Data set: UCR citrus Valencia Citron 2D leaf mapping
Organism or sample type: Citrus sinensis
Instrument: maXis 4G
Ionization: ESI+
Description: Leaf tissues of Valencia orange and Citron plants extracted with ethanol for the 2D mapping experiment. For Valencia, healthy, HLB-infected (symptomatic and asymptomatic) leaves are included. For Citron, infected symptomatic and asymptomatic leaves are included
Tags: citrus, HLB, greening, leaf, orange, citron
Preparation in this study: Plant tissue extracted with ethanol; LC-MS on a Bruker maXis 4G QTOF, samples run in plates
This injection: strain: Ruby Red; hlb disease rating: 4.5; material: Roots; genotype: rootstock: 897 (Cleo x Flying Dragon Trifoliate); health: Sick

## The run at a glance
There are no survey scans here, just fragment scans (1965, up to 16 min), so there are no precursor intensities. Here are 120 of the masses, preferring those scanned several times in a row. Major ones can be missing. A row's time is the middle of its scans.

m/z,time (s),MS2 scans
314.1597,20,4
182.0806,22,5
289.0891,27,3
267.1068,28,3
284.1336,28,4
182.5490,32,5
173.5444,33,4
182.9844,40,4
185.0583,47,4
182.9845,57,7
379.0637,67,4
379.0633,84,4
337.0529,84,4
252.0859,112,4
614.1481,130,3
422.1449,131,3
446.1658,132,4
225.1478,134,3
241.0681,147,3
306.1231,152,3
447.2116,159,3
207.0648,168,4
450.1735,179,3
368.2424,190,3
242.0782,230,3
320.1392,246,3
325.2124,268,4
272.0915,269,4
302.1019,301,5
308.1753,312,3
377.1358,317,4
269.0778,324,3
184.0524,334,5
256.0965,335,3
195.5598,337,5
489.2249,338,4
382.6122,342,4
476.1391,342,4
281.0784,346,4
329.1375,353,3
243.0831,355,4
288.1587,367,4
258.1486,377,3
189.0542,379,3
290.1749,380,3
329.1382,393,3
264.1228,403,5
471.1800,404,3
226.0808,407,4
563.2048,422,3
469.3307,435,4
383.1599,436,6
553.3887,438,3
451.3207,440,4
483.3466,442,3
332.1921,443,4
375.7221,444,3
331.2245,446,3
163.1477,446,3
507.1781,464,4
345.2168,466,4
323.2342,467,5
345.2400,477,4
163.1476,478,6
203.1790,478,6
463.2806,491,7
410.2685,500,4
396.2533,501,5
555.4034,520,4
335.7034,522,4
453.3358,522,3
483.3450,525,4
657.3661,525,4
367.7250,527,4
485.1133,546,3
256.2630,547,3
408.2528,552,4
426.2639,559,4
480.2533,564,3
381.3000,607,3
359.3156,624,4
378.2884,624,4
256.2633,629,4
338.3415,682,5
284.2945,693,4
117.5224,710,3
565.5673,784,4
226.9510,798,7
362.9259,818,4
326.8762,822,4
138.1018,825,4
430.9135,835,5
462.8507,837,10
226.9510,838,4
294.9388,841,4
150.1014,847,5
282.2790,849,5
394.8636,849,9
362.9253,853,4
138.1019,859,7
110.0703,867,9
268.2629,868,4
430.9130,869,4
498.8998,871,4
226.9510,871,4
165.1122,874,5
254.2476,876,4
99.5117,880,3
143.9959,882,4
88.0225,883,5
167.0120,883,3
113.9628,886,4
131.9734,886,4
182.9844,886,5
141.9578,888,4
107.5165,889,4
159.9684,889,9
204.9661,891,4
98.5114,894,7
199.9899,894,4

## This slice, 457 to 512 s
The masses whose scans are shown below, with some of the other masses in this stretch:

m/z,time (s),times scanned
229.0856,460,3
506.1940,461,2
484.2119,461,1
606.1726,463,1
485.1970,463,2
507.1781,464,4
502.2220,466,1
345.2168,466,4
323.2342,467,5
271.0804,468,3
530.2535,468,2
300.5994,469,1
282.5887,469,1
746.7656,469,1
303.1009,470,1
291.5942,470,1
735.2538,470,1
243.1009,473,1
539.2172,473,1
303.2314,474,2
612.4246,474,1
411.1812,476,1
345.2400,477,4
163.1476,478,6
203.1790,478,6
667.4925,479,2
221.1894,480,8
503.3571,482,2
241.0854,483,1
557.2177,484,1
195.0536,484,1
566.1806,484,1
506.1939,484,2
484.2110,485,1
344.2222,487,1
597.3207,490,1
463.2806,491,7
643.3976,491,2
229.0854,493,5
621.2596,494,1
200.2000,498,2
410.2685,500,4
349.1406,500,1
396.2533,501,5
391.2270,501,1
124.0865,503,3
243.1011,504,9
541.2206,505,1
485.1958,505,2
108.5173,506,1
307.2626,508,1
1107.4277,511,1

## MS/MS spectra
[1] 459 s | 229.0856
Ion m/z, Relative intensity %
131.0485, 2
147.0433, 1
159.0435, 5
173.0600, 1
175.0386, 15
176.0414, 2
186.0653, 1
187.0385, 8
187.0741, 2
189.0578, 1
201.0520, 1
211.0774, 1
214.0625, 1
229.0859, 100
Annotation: Ion formula C14H13O3+; adduct and structure open.
Assigned peaks: 131.0485: C9H7O+ (loss of C5H6O2); 147.0433: C9H7O2+ (loss of C5H6O); 159.0435: C10H7O2+ (loss of C4H6O); 173.0600: C11H9O2+ (loss of C3H4O); 175.0386: C10H7O3+ (loss of C4H6); 187.0385: C11H7O3+ (loss of C3H6); 187.0741: C12H11O2+ (loss of C2H2O); 229.0859: C14H13O3+ precursor

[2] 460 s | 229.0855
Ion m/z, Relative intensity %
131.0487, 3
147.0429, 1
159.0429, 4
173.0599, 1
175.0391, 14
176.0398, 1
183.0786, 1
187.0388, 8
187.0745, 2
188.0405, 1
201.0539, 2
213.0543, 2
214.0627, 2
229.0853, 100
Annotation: Ion formula C14H13O3+; adduct and structure open.
Assigned peaks: 131.0487: C9H7O+ (loss of C5H6O2); 147.0429: C9H7O2+ (loss of C5H6O); 159.0429: C10H7O2+ (loss of C4H6O); 173.0599: C11H9O2+ (loss of C3H4O); 175.0391: C10H7O3+ (loss of C4H6); 183.0786: C13H11O+ (loss of CH2O2); 187.0388: C11H7O3+ (loss of C3H6); 187.0745: C12H11O2+ (loss of C2H2O); 201.0539: C12H9O3+ (loss of C2H4); 213.0543: C13H9O3+ (loss of CH4); 229.0853: C14H13O3+ precursor

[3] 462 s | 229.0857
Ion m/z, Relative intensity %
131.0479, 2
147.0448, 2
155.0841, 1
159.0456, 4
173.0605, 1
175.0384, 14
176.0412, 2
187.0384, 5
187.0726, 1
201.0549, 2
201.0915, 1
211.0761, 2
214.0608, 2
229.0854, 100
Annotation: Ion formula C14H13O3+; adduct and structure open.
Assigned peaks: 131.0479: C9H7O+ (loss of C5H6O2); 147.0448: C9H7O2+ (loss of C5H6O); 155.0841: C12H11+ (loss of C2H2O3); 173.0605: C11H9O2+ (loss of C3H4O); 175.0384: C10H7O3+ (loss of C4H6); 187.0384: C11H7O3+ (loss of C3H6); 201.0549: C12H9O3+ (loss of C2H4); 201.0915: C13H13O2+ (loss of CO); 211.0761: C14H11O2+ (loss of H2O); 229.0854: C14H13O3+ precursor

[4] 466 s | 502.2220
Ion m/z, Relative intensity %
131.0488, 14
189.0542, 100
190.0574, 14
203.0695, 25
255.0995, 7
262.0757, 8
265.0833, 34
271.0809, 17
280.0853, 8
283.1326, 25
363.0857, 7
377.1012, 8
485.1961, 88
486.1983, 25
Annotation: Ion C30H32NO6+, likely [M+NH4]+ of C30H28O6; structure open. Likely class: Coumarins and derivatives.
Assigned peaks: 131.0488: C9H7O+; 189.0542: C11H9O3+; 203.0695: C12H11O3+; 255.0995: C16H15O3+; 265.0833: C17H13O3+; 283.1326: C18H19O3+; 363.0857: C21H15O6+; 377.1012: C22H17O6+; 485.1961: C30H29O6+ (loss of NH3)

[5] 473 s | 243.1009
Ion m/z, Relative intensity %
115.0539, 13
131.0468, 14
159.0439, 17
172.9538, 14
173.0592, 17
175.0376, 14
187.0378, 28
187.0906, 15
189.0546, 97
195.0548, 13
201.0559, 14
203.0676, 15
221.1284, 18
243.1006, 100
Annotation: Ion formula C15H15O3+; adduct and structure open. Likely class: Coumarins and derivatives.
Assigned peaks: 115.0539: C9H7+; 159.0439: C10H7O2+ (loss of C5H8O); 173.0592: C11H9O2+ (loss of C4H6O); 175.0376: C10H7O3+ (loss of C5H8); 187.0378: C11H7O3+ (loss of C4H8); 189.0546: C11H9O3+ (loss of C4H6); 201.0559: C12H9O3+ (loss of C3H6); 243.1006: C15H15O3+ precursor

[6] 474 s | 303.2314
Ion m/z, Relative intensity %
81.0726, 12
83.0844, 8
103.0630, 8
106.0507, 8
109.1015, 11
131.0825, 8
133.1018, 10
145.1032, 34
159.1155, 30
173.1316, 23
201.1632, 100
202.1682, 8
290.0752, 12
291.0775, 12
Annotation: Ion formula C20H31O2+; adduct and structure open.
Assigned peaks: 83.0844: C6H11+; 109.1015: C8H13+; 133.1018: C10H13+; 159.1155: C12H15+; 173.1316: C13H17+; 201.1632: C15H21+

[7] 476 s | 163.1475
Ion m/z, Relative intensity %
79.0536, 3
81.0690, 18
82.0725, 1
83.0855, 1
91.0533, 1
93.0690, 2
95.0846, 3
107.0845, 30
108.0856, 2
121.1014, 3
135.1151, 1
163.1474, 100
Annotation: Ion formula C12H19+; adduct and structure open.
Assigned peaks: 79.0536: C6H7+ (loss of C6H12); 81.0690: C6H9+ (loss of C6H10); 93.0690: C7H9+ (loss of C5H10); 95.0846: C7H11+ (loss of C5H8); 107.0845: C8H11+ (loss of C4H8); 121.1014: C9H13+ (loss of C3H6); 163.1474: C12H19+ precursor

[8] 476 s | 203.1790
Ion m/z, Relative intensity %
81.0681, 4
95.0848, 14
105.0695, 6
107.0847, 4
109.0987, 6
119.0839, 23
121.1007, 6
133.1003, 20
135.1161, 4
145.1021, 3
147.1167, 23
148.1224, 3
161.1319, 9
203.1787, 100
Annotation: Ion formula C15H23+; adduct and structure open.
Assigned peaks: 95.0848: C7H11+; 105.0695: C8H9+ (loss of C7H14); 107.0847: C8H11+ (loss of C7H12); 119.0839: C9H11+ (loss of C6H12); 121.1007: C9H13+ (loss of C6H10); 133.1003: C10H13+ (loss of C5H10); 135.1161: C10H15+ (loss of C5H8); 145.1021: C11H13+ (loss of C4H10); 147.1167: C11H15+ (loss of C4H8); 161.1319: C12H17+ (loss of C3H6); 203.1787: C15H23+ precursor

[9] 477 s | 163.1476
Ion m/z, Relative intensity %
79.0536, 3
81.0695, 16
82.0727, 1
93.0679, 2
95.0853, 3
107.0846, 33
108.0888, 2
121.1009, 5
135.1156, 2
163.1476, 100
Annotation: Ion formula C12H19+; adduct and structure open.
Assigned peaks: 79.0536: C6H7+ (loss of C6H12); 81.0695: C6H9+ (loss of C6H10); 95.0853: C7H11+ (loss of C5H8); 107.0846: C8H11+ (loss of C4H8); 121.1009: C9H13+ (loss of C3H6); 135.1156: C10H15+ (loss of C2H4); 163.1476: C12H19+ precursor

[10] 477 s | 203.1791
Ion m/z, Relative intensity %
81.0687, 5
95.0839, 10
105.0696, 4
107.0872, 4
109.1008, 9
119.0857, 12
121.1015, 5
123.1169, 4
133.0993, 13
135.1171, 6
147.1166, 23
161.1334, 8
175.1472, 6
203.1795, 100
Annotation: Ion formula C15H23+; adduct and structure open.
Assigned peaks: 81.0687: C6H9+; 95.0839: C7H11+; 105.0696: C8H9+ (loss of C7H14); 109.1008: C8H13+ (loss of C7H10); 119.0857: C9H11+ (loss of C6H12); 121.1015: C9H13+ (loss of C6H10); 123.1169: C9H15+ (loss of C6H8); 135.1171: C10H15+ (loss of C5H8); 147.1166: C11H15+ (loss of C4H8); 161.1334: C12H17+ (loss of C3H6); 175.1472: C13H19+ (loss of C2H4); 203.1795: C15H23+ precursor

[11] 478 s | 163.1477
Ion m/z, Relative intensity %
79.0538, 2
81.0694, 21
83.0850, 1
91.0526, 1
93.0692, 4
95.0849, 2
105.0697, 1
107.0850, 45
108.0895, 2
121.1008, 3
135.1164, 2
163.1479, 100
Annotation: Ion formula C12H19+; adduct and structure open.
Assigned peaks: 79.0538: C6H7+ (loss of C6H12); 81.0694: C6H9+ (loss of C6H10); 93.0692: C7H9+ (loss of C5H10); 95.0849: C7H11+ (loss of C5H8); 107.0850: C8H11+ (loss of C4H8); 121.1008: C9H13+ (loss of C3H6); 163.1479: C12H19+ precursor

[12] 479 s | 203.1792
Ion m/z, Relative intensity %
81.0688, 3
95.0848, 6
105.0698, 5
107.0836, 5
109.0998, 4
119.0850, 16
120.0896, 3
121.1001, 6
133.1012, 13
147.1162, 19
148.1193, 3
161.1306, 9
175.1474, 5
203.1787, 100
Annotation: Ion formula C15H23+; adduct and structure open.
Assigned peaks: 81.0688: C6H9+; 95.0848: C7H11+; 105.0698: C8H9+ (loss of C7H14); 109.0998: C8H13+ (loss of C7H10); 119.0850: C9H11+ (loss of C6H12); 121.1001: C9H13+ (loss of C6H10); 133.1012: C10H13+ (loss of C5H10); 147.1162: C11H15+ (loss of C4H8); 175.1474: C13H19+ (loss of C2H4); 203.1787: C15H23+ precursor

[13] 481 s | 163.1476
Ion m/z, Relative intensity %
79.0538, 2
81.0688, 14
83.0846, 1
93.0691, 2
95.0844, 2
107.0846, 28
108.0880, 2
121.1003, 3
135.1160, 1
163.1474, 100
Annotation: Ion formula C12H19+; adduct and structure open.
Assigned peaks: 79.0538: C6H7+ (loss of C6H12); 81.0688: C6H9+ (loss of C6H10); 93.0691: C7H9+ (loss of C5H10); 95.0844: C7H11+ (loss of C5H8); 107.0846: C8H11+ (loss of C4H8); 121.1003: C9H13+ (loss of C3H6); 135.1160: C10H15+ (loss of C2H4); 163.1474: C12H19+ precursor

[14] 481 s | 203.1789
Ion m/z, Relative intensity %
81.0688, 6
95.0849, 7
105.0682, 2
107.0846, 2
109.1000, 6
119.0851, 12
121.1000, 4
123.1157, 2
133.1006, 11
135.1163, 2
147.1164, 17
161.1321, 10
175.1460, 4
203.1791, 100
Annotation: Ion formula C15H23+; adduct and structure open.
Assigned peaks: 81.0688: C6H9+; 95.0849: C7H11+; 107.0846: C8H11+ (loss of C7H12); 109.1000: C8H13+ (loss of C7H10); 119.0851: C9H11+ (loss of C6H12); 121.1000: C9H13+ (loss of C6H10); 123.1157: C9H15+ (loss of C6H8); 133.1006: C10H13+ (loss of C5H10); 135.1163: C10H15+ (loss of C5H8); 147.1164: C11H15+ (loss of C4H8); 161.1321: C12H17+ (loss of C3H6); 203.1791: C15H23+ precursor

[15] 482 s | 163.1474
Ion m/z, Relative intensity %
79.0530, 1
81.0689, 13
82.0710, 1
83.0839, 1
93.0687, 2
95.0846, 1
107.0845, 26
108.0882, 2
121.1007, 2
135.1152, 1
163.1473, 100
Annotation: Ion formula C12H19+; adduct and structure open.
Assigned peaks: 79.0530: C6H7+ (loss of C6H12); 81.0689: C6H9+ (loss of C6H10); 93.0687: C7H9+ (loss of C5H10); 95.0846: C7H11+ (loss of C5H8); 107.0845: C8H11+ (loss of C4H8); 121.1007: C9H13+ (loss of C3H6); 135.1152: C10H15+ (loss of C2H4); 163.1473: C12H19+ precursor

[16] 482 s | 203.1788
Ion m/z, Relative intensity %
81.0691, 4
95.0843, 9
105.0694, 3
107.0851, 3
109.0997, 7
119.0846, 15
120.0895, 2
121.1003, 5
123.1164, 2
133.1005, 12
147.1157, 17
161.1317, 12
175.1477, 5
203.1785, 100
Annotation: Ion formula C15H23+; adduct and structure open.
Assigned peaks: 81.0691: C6H9+; 95.0843: C7H11+; 105.0694: C8H9+ (loss of C7H14); 107.0851: C8H11+ (loss of C7H12); 109.0997: C8H13+ (loss of C7H10); 119.0846: C9H11+ (loss of C6H12); 121.1003: C9H13+ (loss of C6H10); 123.1164: C9H15+ (loss of C6H8); 133.1005: C10H13+ (loss of C5H10); 147.1157: C11H15+ (loss of C4H8); 161.1317: C12H17+ (loss of C3H6); 175.1477: C13H19+ (loss of C2H4); 203.1785: C15H23+ precursor

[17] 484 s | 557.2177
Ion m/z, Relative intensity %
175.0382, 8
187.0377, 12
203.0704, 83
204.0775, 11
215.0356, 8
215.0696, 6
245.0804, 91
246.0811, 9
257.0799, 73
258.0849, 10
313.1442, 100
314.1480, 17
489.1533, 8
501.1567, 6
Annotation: Ion C33H33O8+, likely [M+H]+ of C33H32O8; structure open.
Assigned peaks: 175.0382: C10H7O3+; 187.0377: C11H7O3+; 203.0704: C12H11O3+; 215.0356: C12H7O4+; 215.0696: C13H11O3+; 245.0804: C14H13O4+; 257.0799: C15H13O4+; 313.1442: C19H21O4+; 489.1533: C28H25O8+ (loss of C5H8); 501.1567: C29H25O8+ (loss of C4H8)
Ranked candidates for C33H32O8 [M+H]+: C=CC(C)(C)c1c2c(c(OC3c4c(ccc5ccc(=O)oc45)OC(C)(C)C3O)c3ccc(=O)oc13)C=CC(C)(C)O2: 18%; other: 82%

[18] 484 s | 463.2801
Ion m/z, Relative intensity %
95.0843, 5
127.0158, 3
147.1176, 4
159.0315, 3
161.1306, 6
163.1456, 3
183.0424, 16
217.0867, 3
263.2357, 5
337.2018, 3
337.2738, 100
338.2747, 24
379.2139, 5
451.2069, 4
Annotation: Ion C23H44O7P+, likely [M+H]+ of C23H43O7P; structure open. Likely class: Glycerophospholipids.
Assigned peaks: 95.0843: C7H11+; 263.2357: C18H31O+; 337.2738: C21H37O3+
Ranked candidates for C23H43O7P [M+H]+: CCCCCC=CCC=CCCCCCCCC(=O)OCC(O)COP(=O)(O)OCC: 50%; CCCCCC=CCC=CCCCCCCCC(=O)OCC(O)COP(=O)(OC)OC (in silico): 4%; CCCCCC=CCC=CCCCCCCCC(=O)OC(CO)COP(=O)(O)OCC (in silico): 3%; other: 43%

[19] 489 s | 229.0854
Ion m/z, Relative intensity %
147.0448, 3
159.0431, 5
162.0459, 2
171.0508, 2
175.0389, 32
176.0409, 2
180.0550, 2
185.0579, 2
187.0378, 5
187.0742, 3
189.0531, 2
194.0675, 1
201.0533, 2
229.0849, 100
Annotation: Ion formula C14H13O3+; adduct and structure open. Likely class: Coumarins and derivatives.
Assigned peaks: 147.0448: C9H7O2+ (loss of C5H6O); 159.0431: C10H7O2+ (loss of C4H6O); 175.0389: C10H7O3+ (loss of C4H6); 185.0579: C12H9O2+ (loss of C2H4O); 187.0378: C11H7O3+ (loss of C3H6); 187.0742: C12H11O2+ (loss of C2H2O); 189.0531: C11H9O3+ (loss of C3H4); 201.0533: C12H9O3+ (loss of C2H4); 229.0849: C14H13O3+ precursor

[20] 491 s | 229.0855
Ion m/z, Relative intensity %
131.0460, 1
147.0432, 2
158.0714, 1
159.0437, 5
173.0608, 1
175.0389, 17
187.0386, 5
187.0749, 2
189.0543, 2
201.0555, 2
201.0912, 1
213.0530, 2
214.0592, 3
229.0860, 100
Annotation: Ion formula C14H13O3+; adduct and structure open.
Assigned peaks: 147.0432: C9H7O2+ (loss of C5H6O); 159.0437: C10H7O2+ (loss of C4H6O); 173.0608: C11H9O2+ (loss of C3H4O); 175.0389: C10H7O3+ (loss of C4H6); 187.0386: C11H7O3+ (loss of C3H6); 187.0749: C12H11O2+ (loss of C2H2O); 189.0543: C11H9O3+ (loss of C3H4); 201.0555: C12H9O3+ (loss of C2H4); 201.0912: C13H13O2+ (loss of CO); 213.0530: C13H9O3+ (loss of CH4); 229.0860: C14H13O3+ precursor

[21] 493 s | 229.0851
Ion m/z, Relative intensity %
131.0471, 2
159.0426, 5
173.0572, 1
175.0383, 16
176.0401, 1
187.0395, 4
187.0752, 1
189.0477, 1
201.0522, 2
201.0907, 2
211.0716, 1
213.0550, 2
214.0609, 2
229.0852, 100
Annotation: Ion formula C14H13O3+; adduct and structure open.
Assigned peaks: 159.0426: C10H7O2+ (loss of C4H6O); 175.0383: C10H7O3+ (loss of C4H6); 187.0395: C11H7O3+ (loss of C3H6); 187.0752: C12H11O2+ (loss of C2H2O); 201.0907: C13H13O2+ (loss of CO); 213.0550: C13H9O3+ (loss of CH4); 229.0852: C14H13O3+ precursor

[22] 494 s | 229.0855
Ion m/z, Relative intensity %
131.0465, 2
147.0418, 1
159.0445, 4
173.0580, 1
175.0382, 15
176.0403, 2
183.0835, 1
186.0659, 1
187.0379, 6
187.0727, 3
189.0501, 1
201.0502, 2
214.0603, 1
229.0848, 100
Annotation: Ion C14H13O3+, likely [M+H]+ of C14H12O3; structure open.
Assigned peaks: 159.0445: C10H7O2+ (loss of C4H6O); 173.0580: C11H9O2+ (loss of C3H4O); 175.0382: C10H7O3+ (loss of C4H6); 187.0379: C11H7O3+ (loss of C3H6); 229.0848: C14H13O3+ precursor
Ranked candidates for C14H12O3 [M+H]+: Seselin, CC1(C)C=Cc2c(ccc3ccc(=O)oc23)O1: 19%; Xanthyletin, CC1(C)C=Cc2cc3ccc(=O)oc3cc2O1: 11%; other: 70%

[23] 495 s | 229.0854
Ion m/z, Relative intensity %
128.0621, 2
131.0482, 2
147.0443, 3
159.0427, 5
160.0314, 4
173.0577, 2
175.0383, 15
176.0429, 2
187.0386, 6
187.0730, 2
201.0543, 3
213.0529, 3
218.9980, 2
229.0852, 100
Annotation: Ion formula C14H13O3+; adduct and structure open.
Assigned peaks: 131.0482: C9H7O+ (loss of C5H6O2); 147.0443: C9H7O2+ (loss of C5H6O); 159.0427: C10H7O2+ (loss of C4H6O); 175.0383: C10H7O3+ (loss of C4H6); 187.0386: C11H7O3+ (loss of C3H6); 201.0543: C12H9O3+ (loss of C2H4); 213.0529: C13H9O3+ (loss of CH4); 229.0852: C14H13O3+ precursor

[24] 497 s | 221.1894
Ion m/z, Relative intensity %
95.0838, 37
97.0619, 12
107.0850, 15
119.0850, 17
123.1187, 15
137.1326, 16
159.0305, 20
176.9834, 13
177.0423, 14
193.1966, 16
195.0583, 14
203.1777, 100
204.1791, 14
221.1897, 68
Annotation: Ion formula C15H25O+; adduct and structure open.
Assigned peaks: 107.0850: C8H11+; 119.0850: C9H11+; 137.1326: C10H17+ (loss of C5H8O); 193.1966: C14H25+ (loss of CO); 203.1777: C15H23+ (loss of H2O); 221.1897: C15H25O+ precursor

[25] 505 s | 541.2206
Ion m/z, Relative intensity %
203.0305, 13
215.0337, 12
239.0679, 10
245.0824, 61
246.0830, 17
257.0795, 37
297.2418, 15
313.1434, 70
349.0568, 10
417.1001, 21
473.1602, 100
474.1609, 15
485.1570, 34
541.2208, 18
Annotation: Ion C33H33O7+, likely [M+H]+ of C33H32O7; structure open. Likely class: Coumarins and derivatives.
Assigned peaks: 215.0337: C12H7O4+; 239.0679: C15H11O3+; 245.0824: C14H13O4+; 257.0795: C15H13O4+; 313.1434: C19H21O4+; 417.1001: C24H17O7+; 473.1602: C28H25O7+ (loss of C5H8); 485.1570: C29H25O7+ (loss of C4H8); 541.2208: C33H33O7+ precursor

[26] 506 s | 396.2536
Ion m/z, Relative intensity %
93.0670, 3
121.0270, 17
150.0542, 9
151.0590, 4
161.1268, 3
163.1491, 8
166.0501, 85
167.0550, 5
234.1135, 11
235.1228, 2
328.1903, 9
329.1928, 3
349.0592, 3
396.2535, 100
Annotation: Best ion formula, uncertain: C25H34NO3+.
Assigned peaks: 121.0270: C7H5O2+; 150.0542: C8H8NO2+; 163.1491: C12H19+; 166.0501: C8H8NO3+; 234.1135: C13H16NO3+; 328.1903: C20H26NO3+ (loss of C5H8); 396.2535: C25H34NO3+ precursor

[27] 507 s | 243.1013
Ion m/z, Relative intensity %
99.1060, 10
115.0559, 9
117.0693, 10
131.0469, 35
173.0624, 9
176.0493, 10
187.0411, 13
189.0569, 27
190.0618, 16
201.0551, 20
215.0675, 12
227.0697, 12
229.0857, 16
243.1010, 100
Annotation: Ion formula C15H15O3+; adduct and structure open.

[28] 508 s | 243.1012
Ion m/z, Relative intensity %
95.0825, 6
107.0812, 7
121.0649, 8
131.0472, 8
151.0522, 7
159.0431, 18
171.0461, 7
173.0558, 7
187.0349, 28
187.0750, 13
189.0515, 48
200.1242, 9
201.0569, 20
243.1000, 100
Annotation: Ion formula C15H15O3+; adduct and structure open.

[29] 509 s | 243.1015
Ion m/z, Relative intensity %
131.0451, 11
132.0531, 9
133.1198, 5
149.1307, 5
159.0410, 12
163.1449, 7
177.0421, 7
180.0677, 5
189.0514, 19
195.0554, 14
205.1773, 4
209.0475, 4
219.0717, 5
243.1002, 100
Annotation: Best ion formula, uncertain: C15H15O3+.

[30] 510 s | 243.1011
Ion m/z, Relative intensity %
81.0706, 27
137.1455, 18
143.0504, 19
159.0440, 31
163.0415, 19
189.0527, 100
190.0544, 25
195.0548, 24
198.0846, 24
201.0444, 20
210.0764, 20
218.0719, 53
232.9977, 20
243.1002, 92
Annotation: Best ion formula, uncertain: C15H15O3+. Some main peaks are unassigned, so the spectrum may be mixed.

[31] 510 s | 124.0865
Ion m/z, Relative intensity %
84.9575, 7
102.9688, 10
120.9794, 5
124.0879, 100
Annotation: Ion C6H10N3+, likely [M+H]+ of C6H9N3; structure open.

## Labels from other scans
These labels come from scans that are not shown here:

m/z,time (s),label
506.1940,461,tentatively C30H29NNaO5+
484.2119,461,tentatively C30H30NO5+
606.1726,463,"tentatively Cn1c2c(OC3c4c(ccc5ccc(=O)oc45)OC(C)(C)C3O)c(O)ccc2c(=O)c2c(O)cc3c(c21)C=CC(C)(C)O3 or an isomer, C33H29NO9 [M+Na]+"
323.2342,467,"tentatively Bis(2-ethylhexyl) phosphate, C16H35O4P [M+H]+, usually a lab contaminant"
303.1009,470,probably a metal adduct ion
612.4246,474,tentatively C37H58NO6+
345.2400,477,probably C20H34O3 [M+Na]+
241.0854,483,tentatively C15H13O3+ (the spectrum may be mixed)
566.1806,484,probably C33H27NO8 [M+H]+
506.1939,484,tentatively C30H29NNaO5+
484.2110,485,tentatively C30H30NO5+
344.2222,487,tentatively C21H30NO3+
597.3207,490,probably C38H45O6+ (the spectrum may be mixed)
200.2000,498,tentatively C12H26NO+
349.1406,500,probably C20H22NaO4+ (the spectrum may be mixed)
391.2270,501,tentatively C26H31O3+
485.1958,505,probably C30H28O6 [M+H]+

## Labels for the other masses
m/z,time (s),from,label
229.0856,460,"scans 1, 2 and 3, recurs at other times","C14H13O3+ (perhaps background, or a peak's tail)"
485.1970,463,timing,probably [M+H]+ of the molecule that gives 502.2220 (C30H28O6)
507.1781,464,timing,probably [M+Na]+ of the molecule that gives 502.2220 (C30H28O6)
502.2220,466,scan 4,probably C30H28O6 [M+NH4]+
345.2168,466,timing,"probably [M+Na]+ of the molecule that gives 323.2342 (tentatively Bis(2-ethylhexyl) phosphate), usually a lab contaminant"
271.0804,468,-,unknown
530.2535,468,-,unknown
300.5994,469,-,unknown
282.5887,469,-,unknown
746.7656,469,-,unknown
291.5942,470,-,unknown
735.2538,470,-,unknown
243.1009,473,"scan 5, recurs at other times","C15H15O3+ (perhaps background, or a peak's tail)"
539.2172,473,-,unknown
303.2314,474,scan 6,C20H31O2+
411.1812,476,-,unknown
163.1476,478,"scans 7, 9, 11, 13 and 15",C12H19+
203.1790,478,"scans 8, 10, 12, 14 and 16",C15H23+
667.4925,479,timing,probably [2M+Na]+ of the molecule that gives 345.2400 (C20H34O3)
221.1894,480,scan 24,C15H25O+
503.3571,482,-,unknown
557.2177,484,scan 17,probably C33H32O8 [M+H]+
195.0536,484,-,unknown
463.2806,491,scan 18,probably C23H43O7P [M+H]+
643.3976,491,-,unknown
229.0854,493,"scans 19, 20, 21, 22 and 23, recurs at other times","probably C14H12O3 [M+H]+ (perhaps background, or a peak's tail)"
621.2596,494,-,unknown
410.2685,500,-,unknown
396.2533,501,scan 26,tentatively C25H34NO3+
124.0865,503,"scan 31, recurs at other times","probably C6H9N3 [M+H]+ (perhaps background, or a peak's tail)"
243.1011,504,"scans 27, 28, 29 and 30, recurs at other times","probably C15H15O3+ (perhaps background, or a peak's tail)"
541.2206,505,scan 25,probably C33H32O7 [M+H]+
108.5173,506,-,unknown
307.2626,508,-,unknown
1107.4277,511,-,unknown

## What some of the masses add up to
- At 466 s, 3 masses probably come from one molecule, C30H28O6: 502.2220 [M+NH4]+, 485.1970 [M+H]+ and 507.1781 [M+Na]+.
- At 467 s, 2 masses probably come from one molecule, tentatively Bis(2-ethylhexyl) phosphate (C16H35O4P), usually a lab contaminant: 323.2342 [M+H]+ and 345.2168 [M+Na]+.
- At 477 s, 2 masses probably come from one molecule, C20H34O3: 345.2400 [M+Na]+ and 667.4925 [2M+Na]+.